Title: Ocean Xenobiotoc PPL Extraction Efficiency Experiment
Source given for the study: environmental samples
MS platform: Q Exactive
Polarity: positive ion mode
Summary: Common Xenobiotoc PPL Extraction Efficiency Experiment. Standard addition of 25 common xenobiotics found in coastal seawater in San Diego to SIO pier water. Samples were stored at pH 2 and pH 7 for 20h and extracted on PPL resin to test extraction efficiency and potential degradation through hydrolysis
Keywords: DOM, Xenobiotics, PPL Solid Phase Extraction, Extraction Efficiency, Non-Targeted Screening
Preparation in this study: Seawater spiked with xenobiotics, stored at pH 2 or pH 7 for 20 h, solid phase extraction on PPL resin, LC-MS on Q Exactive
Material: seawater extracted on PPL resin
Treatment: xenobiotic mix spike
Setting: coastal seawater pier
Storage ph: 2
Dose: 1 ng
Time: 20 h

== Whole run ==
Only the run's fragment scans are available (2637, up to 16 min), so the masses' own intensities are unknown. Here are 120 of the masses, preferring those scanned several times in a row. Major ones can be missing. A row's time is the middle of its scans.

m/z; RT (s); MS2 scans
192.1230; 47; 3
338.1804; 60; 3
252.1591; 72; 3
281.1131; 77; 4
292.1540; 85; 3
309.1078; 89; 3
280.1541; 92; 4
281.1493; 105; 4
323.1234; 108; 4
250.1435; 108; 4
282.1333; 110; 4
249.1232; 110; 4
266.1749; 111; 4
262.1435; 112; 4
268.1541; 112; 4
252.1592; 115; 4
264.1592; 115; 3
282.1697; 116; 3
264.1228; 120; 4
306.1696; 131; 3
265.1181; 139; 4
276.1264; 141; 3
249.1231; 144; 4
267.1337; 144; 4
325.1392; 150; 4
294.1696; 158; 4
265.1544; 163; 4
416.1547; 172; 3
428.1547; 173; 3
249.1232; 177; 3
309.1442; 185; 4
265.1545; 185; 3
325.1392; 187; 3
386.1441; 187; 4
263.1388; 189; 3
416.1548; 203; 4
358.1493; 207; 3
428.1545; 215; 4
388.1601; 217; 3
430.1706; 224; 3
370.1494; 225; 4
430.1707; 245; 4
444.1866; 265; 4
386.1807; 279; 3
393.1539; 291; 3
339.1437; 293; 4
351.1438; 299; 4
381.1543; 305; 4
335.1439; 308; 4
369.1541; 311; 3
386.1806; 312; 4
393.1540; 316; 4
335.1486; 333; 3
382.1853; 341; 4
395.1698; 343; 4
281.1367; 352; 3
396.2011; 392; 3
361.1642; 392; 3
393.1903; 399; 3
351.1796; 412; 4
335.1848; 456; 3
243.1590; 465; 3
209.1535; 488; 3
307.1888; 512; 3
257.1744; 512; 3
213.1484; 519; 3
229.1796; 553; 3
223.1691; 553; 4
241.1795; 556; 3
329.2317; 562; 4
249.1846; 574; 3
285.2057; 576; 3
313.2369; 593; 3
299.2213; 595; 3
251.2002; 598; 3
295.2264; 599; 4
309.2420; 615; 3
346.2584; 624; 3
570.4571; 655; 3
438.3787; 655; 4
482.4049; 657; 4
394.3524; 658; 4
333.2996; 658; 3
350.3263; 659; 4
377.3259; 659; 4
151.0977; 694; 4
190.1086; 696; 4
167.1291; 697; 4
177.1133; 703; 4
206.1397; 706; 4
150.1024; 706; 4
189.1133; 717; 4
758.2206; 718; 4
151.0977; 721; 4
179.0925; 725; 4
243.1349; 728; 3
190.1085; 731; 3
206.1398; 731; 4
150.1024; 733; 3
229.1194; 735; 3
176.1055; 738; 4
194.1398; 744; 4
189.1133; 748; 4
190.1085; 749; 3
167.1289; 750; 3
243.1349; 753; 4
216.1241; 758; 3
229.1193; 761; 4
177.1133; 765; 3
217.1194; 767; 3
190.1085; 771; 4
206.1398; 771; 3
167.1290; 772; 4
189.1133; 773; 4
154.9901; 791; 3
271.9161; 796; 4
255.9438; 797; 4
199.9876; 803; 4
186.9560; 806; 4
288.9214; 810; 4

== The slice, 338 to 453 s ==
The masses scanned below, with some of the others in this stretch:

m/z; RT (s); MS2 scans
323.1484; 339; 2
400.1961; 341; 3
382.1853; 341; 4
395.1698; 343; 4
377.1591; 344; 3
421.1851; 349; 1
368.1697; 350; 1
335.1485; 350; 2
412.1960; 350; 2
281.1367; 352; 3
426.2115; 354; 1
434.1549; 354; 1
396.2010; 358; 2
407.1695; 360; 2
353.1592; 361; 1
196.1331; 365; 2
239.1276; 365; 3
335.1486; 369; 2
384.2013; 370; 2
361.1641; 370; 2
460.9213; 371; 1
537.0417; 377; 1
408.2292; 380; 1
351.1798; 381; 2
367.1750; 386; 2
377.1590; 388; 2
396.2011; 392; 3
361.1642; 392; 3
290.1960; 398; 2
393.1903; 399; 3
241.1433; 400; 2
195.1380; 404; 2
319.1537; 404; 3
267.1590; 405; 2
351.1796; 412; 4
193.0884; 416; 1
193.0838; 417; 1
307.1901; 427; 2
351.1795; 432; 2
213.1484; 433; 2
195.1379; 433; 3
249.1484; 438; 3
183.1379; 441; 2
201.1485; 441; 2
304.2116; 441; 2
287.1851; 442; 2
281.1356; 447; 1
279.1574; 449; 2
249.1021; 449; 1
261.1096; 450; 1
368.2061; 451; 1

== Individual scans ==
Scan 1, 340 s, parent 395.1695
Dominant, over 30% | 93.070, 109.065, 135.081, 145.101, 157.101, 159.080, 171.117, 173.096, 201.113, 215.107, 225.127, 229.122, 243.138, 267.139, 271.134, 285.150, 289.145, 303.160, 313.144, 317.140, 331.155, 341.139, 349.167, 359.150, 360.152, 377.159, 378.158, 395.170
C20H27O8+; most likely C20H26O8 as [M+H]+. No structure assigned. Confidence 0.87.
Peak assignments: 395.170: precursor; 359.150: C20H23O6+ (loss of 2 H2O); 341.139: C20H21O5+ (loss of 3 H2O); 331.155: C19H23O5+ (loss of CH2O2 + H2O); 317.140: C18H21O5+ (loss of C2H6O3); 313.144: C19H21O4+; 303.160: C18H23O4+ (loss of C2H4O4); 289.145: C17H21O4+ (loss of C3H6O4); 285.150: C18H21O3+ (loss of C2H6O5); 271.134: C17H19O3+ (loss of C3H8O5); 267.139: C18H19O2+; 243.138: C16H19O2+ (loss of C4H8O6); 229.122: C15H17O2+ (loss of C5H10O6); 225.127: C16H17O+ (loss of C4H10O7); 215.107: C14H15O2+ (loss of C6H12O6); 201.113: C10H17O4+ (loss of C10H10O4); 173.096: C12H13O+; 171.117: C13H15+; 159.080: C11H11O+; 157.101: C12H13+; 145.101: C11H13+; 135.081: C9H11O+; 109.065: C7H9O+; 93.070: C7H9+

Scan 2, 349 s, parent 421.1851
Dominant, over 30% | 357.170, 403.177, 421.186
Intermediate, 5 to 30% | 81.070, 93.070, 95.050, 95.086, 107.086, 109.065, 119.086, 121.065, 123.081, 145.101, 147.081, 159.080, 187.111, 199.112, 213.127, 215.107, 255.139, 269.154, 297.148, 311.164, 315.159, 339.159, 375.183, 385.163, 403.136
C22H29O8+; most likely C22H28O8 as [M+H]+. No structure assigned. Confidence 0.86.
Peak assignments: 421.186: precursor; 403.177: C22H27O7+ (loss of H2O); 357.170: C21H25O5+ (loss of CH2O2 + H2O); 339.159: C21H23O4+; 315.159: C19H23O4+ (loss of C3H6O4); 311.164: C20H23O3+ (loss of C2H6O5); 297.148: C19H21O3+ (loss of C3H8O5); 269.154: C18H21O2+ (loss of C4H8O6); 255.139: C17H19O2+ (loss of C5H10O6); 215.107: C14H15O2+; 213.127: C15H17O+; 199.112: C14H15O+; 187.111: C13H15O+; 159.080: C11H11O+; 147.081: C10H11O+; 145.101: C11H13+; 123.081: C8H11O+; 121.065: C8H9O+; 119.086: C9H11+; 109.065: C7H9O+; 107.086: C8H11+; 95.086: C7H11+; 95.050: C6H7O+; 93.070: C7H9+; 81.070: C6H9+

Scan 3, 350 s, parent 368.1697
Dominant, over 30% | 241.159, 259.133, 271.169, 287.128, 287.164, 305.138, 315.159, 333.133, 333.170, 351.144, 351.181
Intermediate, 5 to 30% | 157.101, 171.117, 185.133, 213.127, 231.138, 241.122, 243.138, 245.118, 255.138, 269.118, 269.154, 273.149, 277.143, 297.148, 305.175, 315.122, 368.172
C18H26NO7+; most likely C18H22O7 as [M+NH4]+. No structure assigned. Confidence 0.95.
Peak assignments: 368.172: precursor; 305.138: C17H21O5+ (loss of CH5NO2); 287.128: C17H19O4+; 277.143: C16H21O4+ (loss of C2H5NO3); 273.149: C17H21O3+ (loss of CH5NO4); 269.118: C17H17O3+; 259.133: C16H19O3+ (loss of C2H7NO4); 255.138: C17H19O2+; 245.118: C15H17O3+ (loss of C3H9NO4); 243.138: C16H19O2+ (loss of C2H7NO5); 241.159: C17H21O+ (loss of CH5NO6); 241.122: C16H17O2+; 231.138: C15H19O2+ (loss of C3H7NO5); 213.127: C15H17O+ (loss of C3H9NO6); 185.133: C14H17+ (loss of C4H9NO7); 171.117: C13H15+ (loss of C5H11NO7); 157.101: C12H13+

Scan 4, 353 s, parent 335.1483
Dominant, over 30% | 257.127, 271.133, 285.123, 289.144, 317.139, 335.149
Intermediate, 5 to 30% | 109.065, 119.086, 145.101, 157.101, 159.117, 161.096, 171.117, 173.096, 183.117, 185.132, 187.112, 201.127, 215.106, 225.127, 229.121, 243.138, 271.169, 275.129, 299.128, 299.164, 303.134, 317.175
C18H23O6+; most likely C18H22O6 as [M+H]+. No structure assigned. Confidence 0.74.
Peak assignments: 335.149: precursor; 317.139: C18H21O5+ (loss of H2O); 299.128: C18H19O4+ (loss of 2 H2O); 289.144: C17H21O4+ (loss of CH2O2); 275.129: C16H19O4+ (loss of C2H4O2); 271.133: C17H19O3+ (loss of CH2O2 + H2O); 243.138: C16H19O2+ (loss of C2H4O4); 225.127: C16H17O+ (loss of C2H6O5); 215.106: C14H15O2+ (loss of C4H8O4); 201.127: C14H17O+ (loss of C4H6O5); 187.112: C13H15O+ (loss of C5H8O5); 185.132: C14H17+ (loss of C4H6O6); 183.117: C14H15+ (loss of C4H8O6); 173.096: C12H13O+ (loss of C6H10O5); 171.117: C13H15+ (loss of C5H8O6); 161.096: C11H13O+ (loss of C7H10O5); 159.117: C12H15+ (loss of C6H8O6); 157.101: C12H13+ (loss of C6H10O6); 145.101: C11H13+ (loss of C7H10O6); 119.086: C9H11+; 109.065: C7H9O+

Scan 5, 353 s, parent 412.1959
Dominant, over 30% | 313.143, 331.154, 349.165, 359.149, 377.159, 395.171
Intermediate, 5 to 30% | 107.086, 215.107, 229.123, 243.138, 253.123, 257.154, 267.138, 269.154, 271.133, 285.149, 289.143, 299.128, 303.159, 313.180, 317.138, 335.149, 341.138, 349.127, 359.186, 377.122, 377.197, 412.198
C20H30NO8+; most likely C20H26O8 as [M+NH4]+. No structure assigned. Confidence 0.98.
Peak assignments: 412.198: precursor; 395.171: C20H27O8+ (loss of NH3); 349.165: C19H25O6+ (loss of CH5NO2); 335.149: C18H23O6+ (loss of C2H7NO2); 331.154: C19H23O5+; 317.138: C18H21O5+; 313.143: C19H21O4+; 303.159: C18H23O4+ (loss of C2H7NO4); 299.128: C18H19O4+; 289.143: C17H21O4+ (loss of C3H9NO4); 285.149: C18H21O3+; 271.133: C17H19O3+; 269.154: C18H21O2+; 267.138: C18H19O2+; 257.154: C17H21O2+ (loss of C3H9NO6); 253.123: C17H17O2+; 243.138: C16H19O2+ (loss of C4H11NO6); 229.123: C15H17O2+ (loss of C5H13NO6); 215.107: C14H15O2+ (loss of C6H15NO6); 107.086: C8H11+

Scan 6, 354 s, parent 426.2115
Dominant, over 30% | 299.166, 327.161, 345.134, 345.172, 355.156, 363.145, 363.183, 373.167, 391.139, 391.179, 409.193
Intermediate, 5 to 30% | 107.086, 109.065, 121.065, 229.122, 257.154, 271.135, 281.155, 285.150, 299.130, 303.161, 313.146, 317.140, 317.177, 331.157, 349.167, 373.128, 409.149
Tentative composition C21H32NO8+. Another ion of the same compound would help confirm this.

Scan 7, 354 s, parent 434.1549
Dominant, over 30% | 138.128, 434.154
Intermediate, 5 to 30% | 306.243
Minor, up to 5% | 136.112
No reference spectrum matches. Ranked ion formulas (unconfirmed): C20H24N3O8+, score 0.09. Fragments with one fitting formula: 138.128 C9H16N+.

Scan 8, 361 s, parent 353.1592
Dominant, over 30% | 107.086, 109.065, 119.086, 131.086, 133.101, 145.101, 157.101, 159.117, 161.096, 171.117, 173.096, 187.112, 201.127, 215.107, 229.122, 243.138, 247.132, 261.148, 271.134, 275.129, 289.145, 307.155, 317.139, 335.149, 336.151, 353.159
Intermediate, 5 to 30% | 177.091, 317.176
C18H25O7+; most likely C18H24O7 as [M+H]+. No structure assigned. Confidence 0.88.
Peak assignments: 353.159: precursor; 335.149: C18H23O6+ (loss of H2O); 317.139: C18H21O5+ (loss of 2 H2O); 307.155: C17H23O5+ (loss of CH2O2); 289.145: C17H21O4+ (loss of CH2O2 + H2O); 275.129: C16H19O4+ (loss of C2H6O3); 271.134: C17H19O3+; 261.148: C16H21O3+ (loss of C2H4O4); 243.138: C16H19O2+ (loss of C2H6O5); 229.122: C15H17O2+ (loss of C3H8O5); 215.107: C14H15O2+ (loss of C4H10O5); 187.112: C13H15O+ (loss of C5H10O6); 177.091: C11H13O2+ (loss of C7H12O5); 173.096: C12H13O+ (loss of C6H12O6); 171.117: C13H15+ (loss of C5H10O7); 161.096: C11H13O+ (loss of C7H12O6); 159.117: C12H15+ (loss of C6H10O7); 157.101: C12H13+ (loss of C6H12O7); 145.101: C11H13+; 131.086: C10H11+; 119.086: C9H11+; 109.065: C7H9O+; 107.086: C8H11+

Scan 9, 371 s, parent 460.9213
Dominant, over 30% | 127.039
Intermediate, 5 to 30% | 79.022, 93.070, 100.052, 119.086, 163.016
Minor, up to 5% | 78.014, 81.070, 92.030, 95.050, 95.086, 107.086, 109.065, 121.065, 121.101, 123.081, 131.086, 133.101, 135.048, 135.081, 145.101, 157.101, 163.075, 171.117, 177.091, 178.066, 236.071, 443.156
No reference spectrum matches. No confident formula. Fragments with one fitting formula: 127.039 C6H7O3+, 119.086 C9H11+, 93.070 C7H9+.

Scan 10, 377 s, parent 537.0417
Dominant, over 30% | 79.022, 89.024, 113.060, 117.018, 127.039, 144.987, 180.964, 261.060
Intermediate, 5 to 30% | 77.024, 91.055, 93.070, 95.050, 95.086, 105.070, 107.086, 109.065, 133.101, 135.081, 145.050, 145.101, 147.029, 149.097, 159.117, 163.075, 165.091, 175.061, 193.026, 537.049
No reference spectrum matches. No confident formula. Fragments with one fitting formula: 165.091 C10H13O2+, 159.117 C12H15+, 149.097 C10H13O+, 147.029 C5H7O5+, 145.101 C11H13+, 145.050 C6H9O4+, 135.081 C9H11O+, 127.039 C6H7O3+, 117.018 C4H5O4+, 113.060 C6H9O2+, 109.065 C7H9O+, 107.086 C8H11+, 105.070 C8H9+, 95.086 C7H11+, 95.050 C6H7O+, 93.070 C7H9+, 89.024 C3H5O3+, 77.024 C2H5O3+.

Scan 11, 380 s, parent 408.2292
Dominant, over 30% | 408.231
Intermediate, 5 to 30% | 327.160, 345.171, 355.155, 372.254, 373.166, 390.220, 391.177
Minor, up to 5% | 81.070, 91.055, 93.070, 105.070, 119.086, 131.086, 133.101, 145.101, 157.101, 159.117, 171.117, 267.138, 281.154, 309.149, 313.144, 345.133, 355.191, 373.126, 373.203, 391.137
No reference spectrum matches. No confident formula. Losses from the precursor: H2O to 390.220, HCl to 372.254. Fragments with one fitting formula: 159.117 C12H15+, 157.101 C12H13+, 145.101 C11H13+, 131.086 C10H11+, 119.086 C9H11+, 105.070 C8H9+, 93.070 C7H9+, 91.055 C7H7+, 81.070 C6H9+.

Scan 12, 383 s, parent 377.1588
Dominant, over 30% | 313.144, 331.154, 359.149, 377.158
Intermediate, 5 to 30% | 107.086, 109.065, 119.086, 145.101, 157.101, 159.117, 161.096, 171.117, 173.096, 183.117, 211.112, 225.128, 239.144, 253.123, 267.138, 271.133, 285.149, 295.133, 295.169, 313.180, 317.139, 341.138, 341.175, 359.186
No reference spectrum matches. No confident formula. Losses from the precursor: H2O to 359.149, 2 H2O to 341.138, CH2O2 to 331.154, CH2O2 + H2O to 313.144. Fragments with one fitting formula: 171.117 C13H15+, 159.117 C12H15+, 157.101 C12H13+, 145.101 C11H13+, 119.086 C9H11+, 109.065 C7H9O+, 107.086 C8H11+.

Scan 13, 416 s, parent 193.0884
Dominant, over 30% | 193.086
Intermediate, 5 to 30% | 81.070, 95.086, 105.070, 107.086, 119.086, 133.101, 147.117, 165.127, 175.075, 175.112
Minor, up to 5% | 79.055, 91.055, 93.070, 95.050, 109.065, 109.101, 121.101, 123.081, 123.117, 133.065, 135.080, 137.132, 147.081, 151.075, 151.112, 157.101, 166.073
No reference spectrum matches. No confident formula. Fragments with one fitting formula: 91.055 C7H7+, 81.070 C6H9+, 79.055 C6H7+.

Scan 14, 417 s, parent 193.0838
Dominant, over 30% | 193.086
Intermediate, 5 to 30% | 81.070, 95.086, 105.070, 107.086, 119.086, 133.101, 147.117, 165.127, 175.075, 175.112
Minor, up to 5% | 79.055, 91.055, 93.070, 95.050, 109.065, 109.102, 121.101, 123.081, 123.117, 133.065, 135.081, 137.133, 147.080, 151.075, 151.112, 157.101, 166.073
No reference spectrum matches. No confident formula. Losses from the precursor: HCN to 166.073. Fragments with one fitting formula: 166.073 C6H8N5O+, 123.081 C8H11O+, 109.102 C8H13+, 109.065 C7H9O+, 107.086 C8H11+, 95.086 C7H11+, 95.050 C6H7O+, 93.070 C7H9+, 81.070 C6H9+.

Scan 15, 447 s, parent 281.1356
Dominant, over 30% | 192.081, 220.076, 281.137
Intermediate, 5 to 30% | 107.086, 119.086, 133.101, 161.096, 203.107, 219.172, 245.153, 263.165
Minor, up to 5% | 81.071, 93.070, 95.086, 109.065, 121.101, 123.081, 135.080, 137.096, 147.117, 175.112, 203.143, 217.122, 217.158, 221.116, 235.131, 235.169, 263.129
Ion formula C13H22NaO5+; adduct and structure open. Another ion of the same compound would help confirm this.

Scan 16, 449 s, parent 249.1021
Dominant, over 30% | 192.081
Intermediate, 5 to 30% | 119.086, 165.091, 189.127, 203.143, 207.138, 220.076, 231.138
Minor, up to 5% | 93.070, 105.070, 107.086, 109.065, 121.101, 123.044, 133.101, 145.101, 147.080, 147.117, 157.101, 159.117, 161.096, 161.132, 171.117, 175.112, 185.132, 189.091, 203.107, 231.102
C16H13N2O+; most likely C16H12N2O as [M+H]+. No structure assigned. Confidence 0.83.
Peak assignments: 220.076: C15H10NO+ (loss of CH3N); 192.081: C14H10N+ (loss of C2H3NO)

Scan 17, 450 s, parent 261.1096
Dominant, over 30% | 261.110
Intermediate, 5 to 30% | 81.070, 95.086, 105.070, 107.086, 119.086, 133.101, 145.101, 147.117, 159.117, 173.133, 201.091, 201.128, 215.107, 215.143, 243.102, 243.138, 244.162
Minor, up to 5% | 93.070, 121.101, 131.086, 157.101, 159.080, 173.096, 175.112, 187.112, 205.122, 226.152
C13H18NaO4+; most likely C13H18O4 as [M+Na]+. No structure assigned. A better scan would help confirm this. Confidence 0.83.
Peak assignments: 261.110: precursor; 201.091: C13H13O2+; 187.112: C13H15O+; 175.112: C12H15O+ (loss of CH3NaO3); 173.096: C12H13O+; 159.117: C12H15+ (loss of CH3NaO4); 159.080: C11H11O+; 157.101: C12H13+; 147.117: C11H15+ (loss of C2H3NaO4); 145.101: C11H13+ (loss of C2H5NaO4); 131.086: C10H11+ (loss of C3H7NaO4); 119.086: C9H11+ (loss of C4H7NaO4); 107.086: C8H11+ (loss of C5H7NaO4); 105.070: C8H9+ (loss of C5H9NaO4); 95.086: C7H11+ (loss of C6H7NaO4); 93.070: C7H9+ (loss of C6H9NaO4); 81.070: C6H9+ (loss of C7H9NaO4)

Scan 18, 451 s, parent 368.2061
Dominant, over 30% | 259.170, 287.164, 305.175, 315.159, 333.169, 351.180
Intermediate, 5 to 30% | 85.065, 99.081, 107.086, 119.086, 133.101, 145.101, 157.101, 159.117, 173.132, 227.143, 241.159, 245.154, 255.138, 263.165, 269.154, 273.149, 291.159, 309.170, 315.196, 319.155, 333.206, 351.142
C19H30NO6+; most likely C19H26O6 as [M+NH4]+. No structure assigned. Confidence 0.98.
Peak assignments: 351.180: C19H27O6+ (loss of NH3); 319.155: C18H23O5+; 315.159: C19H23O4+ (loss of 2 H2O + NH3); 309.170: C17H25O5+ (loss of C2H5NO); 305.175: C18H25O4+ (loss of CH5NO2); 291.159: C17H23O4+ (loss of C2H7NO2); 287.164: C18H23O3+; 273.149: C17H21O3+; 269.154: C18H21O2+; 263.165: C16H23O3+ (loss of C3H7NO3); 259.170: C17H23O2+ (loss of C2H7NO4); 255.138: C17H19O2+; 245.154: C16H21O2+ (loss of C3H9NO4); 241.159: C17H21O+; 227.143: C16H19O+; 173.132: C13H17+ (loss of C6H13NO6); 159.117: C12H15+; 157.101: C12H13+; 145.101: C11H13+; 119.086: C9H11+; 107.086: C8H11+; 99.081: C6H11O+; 85.065: C5H9O+

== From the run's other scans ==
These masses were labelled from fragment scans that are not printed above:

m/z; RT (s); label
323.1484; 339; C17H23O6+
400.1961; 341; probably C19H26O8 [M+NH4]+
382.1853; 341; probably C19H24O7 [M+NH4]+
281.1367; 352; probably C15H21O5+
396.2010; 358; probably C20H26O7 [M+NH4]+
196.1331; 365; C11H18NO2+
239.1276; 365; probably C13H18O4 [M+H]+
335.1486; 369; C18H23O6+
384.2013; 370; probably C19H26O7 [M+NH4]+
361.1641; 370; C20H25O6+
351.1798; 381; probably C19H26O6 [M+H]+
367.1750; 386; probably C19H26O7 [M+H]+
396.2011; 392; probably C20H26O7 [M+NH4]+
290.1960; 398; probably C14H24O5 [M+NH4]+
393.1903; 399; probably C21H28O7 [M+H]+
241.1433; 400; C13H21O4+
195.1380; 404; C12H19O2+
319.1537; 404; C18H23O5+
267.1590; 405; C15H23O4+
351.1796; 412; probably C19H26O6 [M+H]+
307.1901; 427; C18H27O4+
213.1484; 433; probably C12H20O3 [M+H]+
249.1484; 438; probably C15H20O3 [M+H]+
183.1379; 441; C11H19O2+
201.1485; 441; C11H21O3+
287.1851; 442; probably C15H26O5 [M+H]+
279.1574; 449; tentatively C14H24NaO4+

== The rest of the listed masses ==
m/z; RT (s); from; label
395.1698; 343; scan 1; probably C20H26O8 [M+H]+
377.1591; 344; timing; probably [M+H-H2O]+ of the molecule that gives 395.1698 (C20H26O8)
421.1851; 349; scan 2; probably C22H28O8 [M+H]+
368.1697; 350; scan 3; probably C18H22O7 [M+NH4]+
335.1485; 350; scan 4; probably C18H22O6 [M+H]+
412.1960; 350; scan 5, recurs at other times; probably C20H26O8 [M+NH4]+ (perhaps background, or a peak's tail)
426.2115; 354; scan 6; tentatively C21H32NO8+
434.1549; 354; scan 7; unknown
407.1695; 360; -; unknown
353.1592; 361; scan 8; probably C18H24O7 [M+H]+
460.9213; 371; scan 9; unknown
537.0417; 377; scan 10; unknown
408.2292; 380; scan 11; unknown
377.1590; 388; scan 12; unknown
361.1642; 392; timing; probably [M+H-H2O]+ of the molecule that gives 396.2011 (C20H26O7)
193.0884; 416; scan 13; unknown
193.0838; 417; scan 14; unknown
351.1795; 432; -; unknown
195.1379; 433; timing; probably [M+H-H2O]+ of the molecule that gives 213.1484 (C12H20O3)
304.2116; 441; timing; probably [M+NH4]+ of the molecule that gives 287.1851 (C15H26O5)
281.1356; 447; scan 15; probably C13H22NaO5+
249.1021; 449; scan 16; probably C16H12N2O [M+H]+
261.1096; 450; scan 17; probably C13H18O4 [M+Na]+
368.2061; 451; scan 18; probably C19H26O6 [M+NH4]+

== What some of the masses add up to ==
- At 343 s, 2 masses probably come from one molecule, C20H26O8: 395.1698 [M+H]+ and 377.1591 [M+H-H2O]+.
- At 392 s, 2 masses probably come from one molecule, C20H26O7: 396.2011 [M+NH4]+ and 361.1642 [M+H-H2O]+.
- At 433 s, 2 masses probably come from one molecule, C12H20O3: 213.1484 [M+H]+ and 195.1379 [M+H-H2O]+.
- At 442 s, 2 masses probably come from one molecule, C15H26O5: 287.1851 [M+H]+ and 304.2116 [M+NH4]+.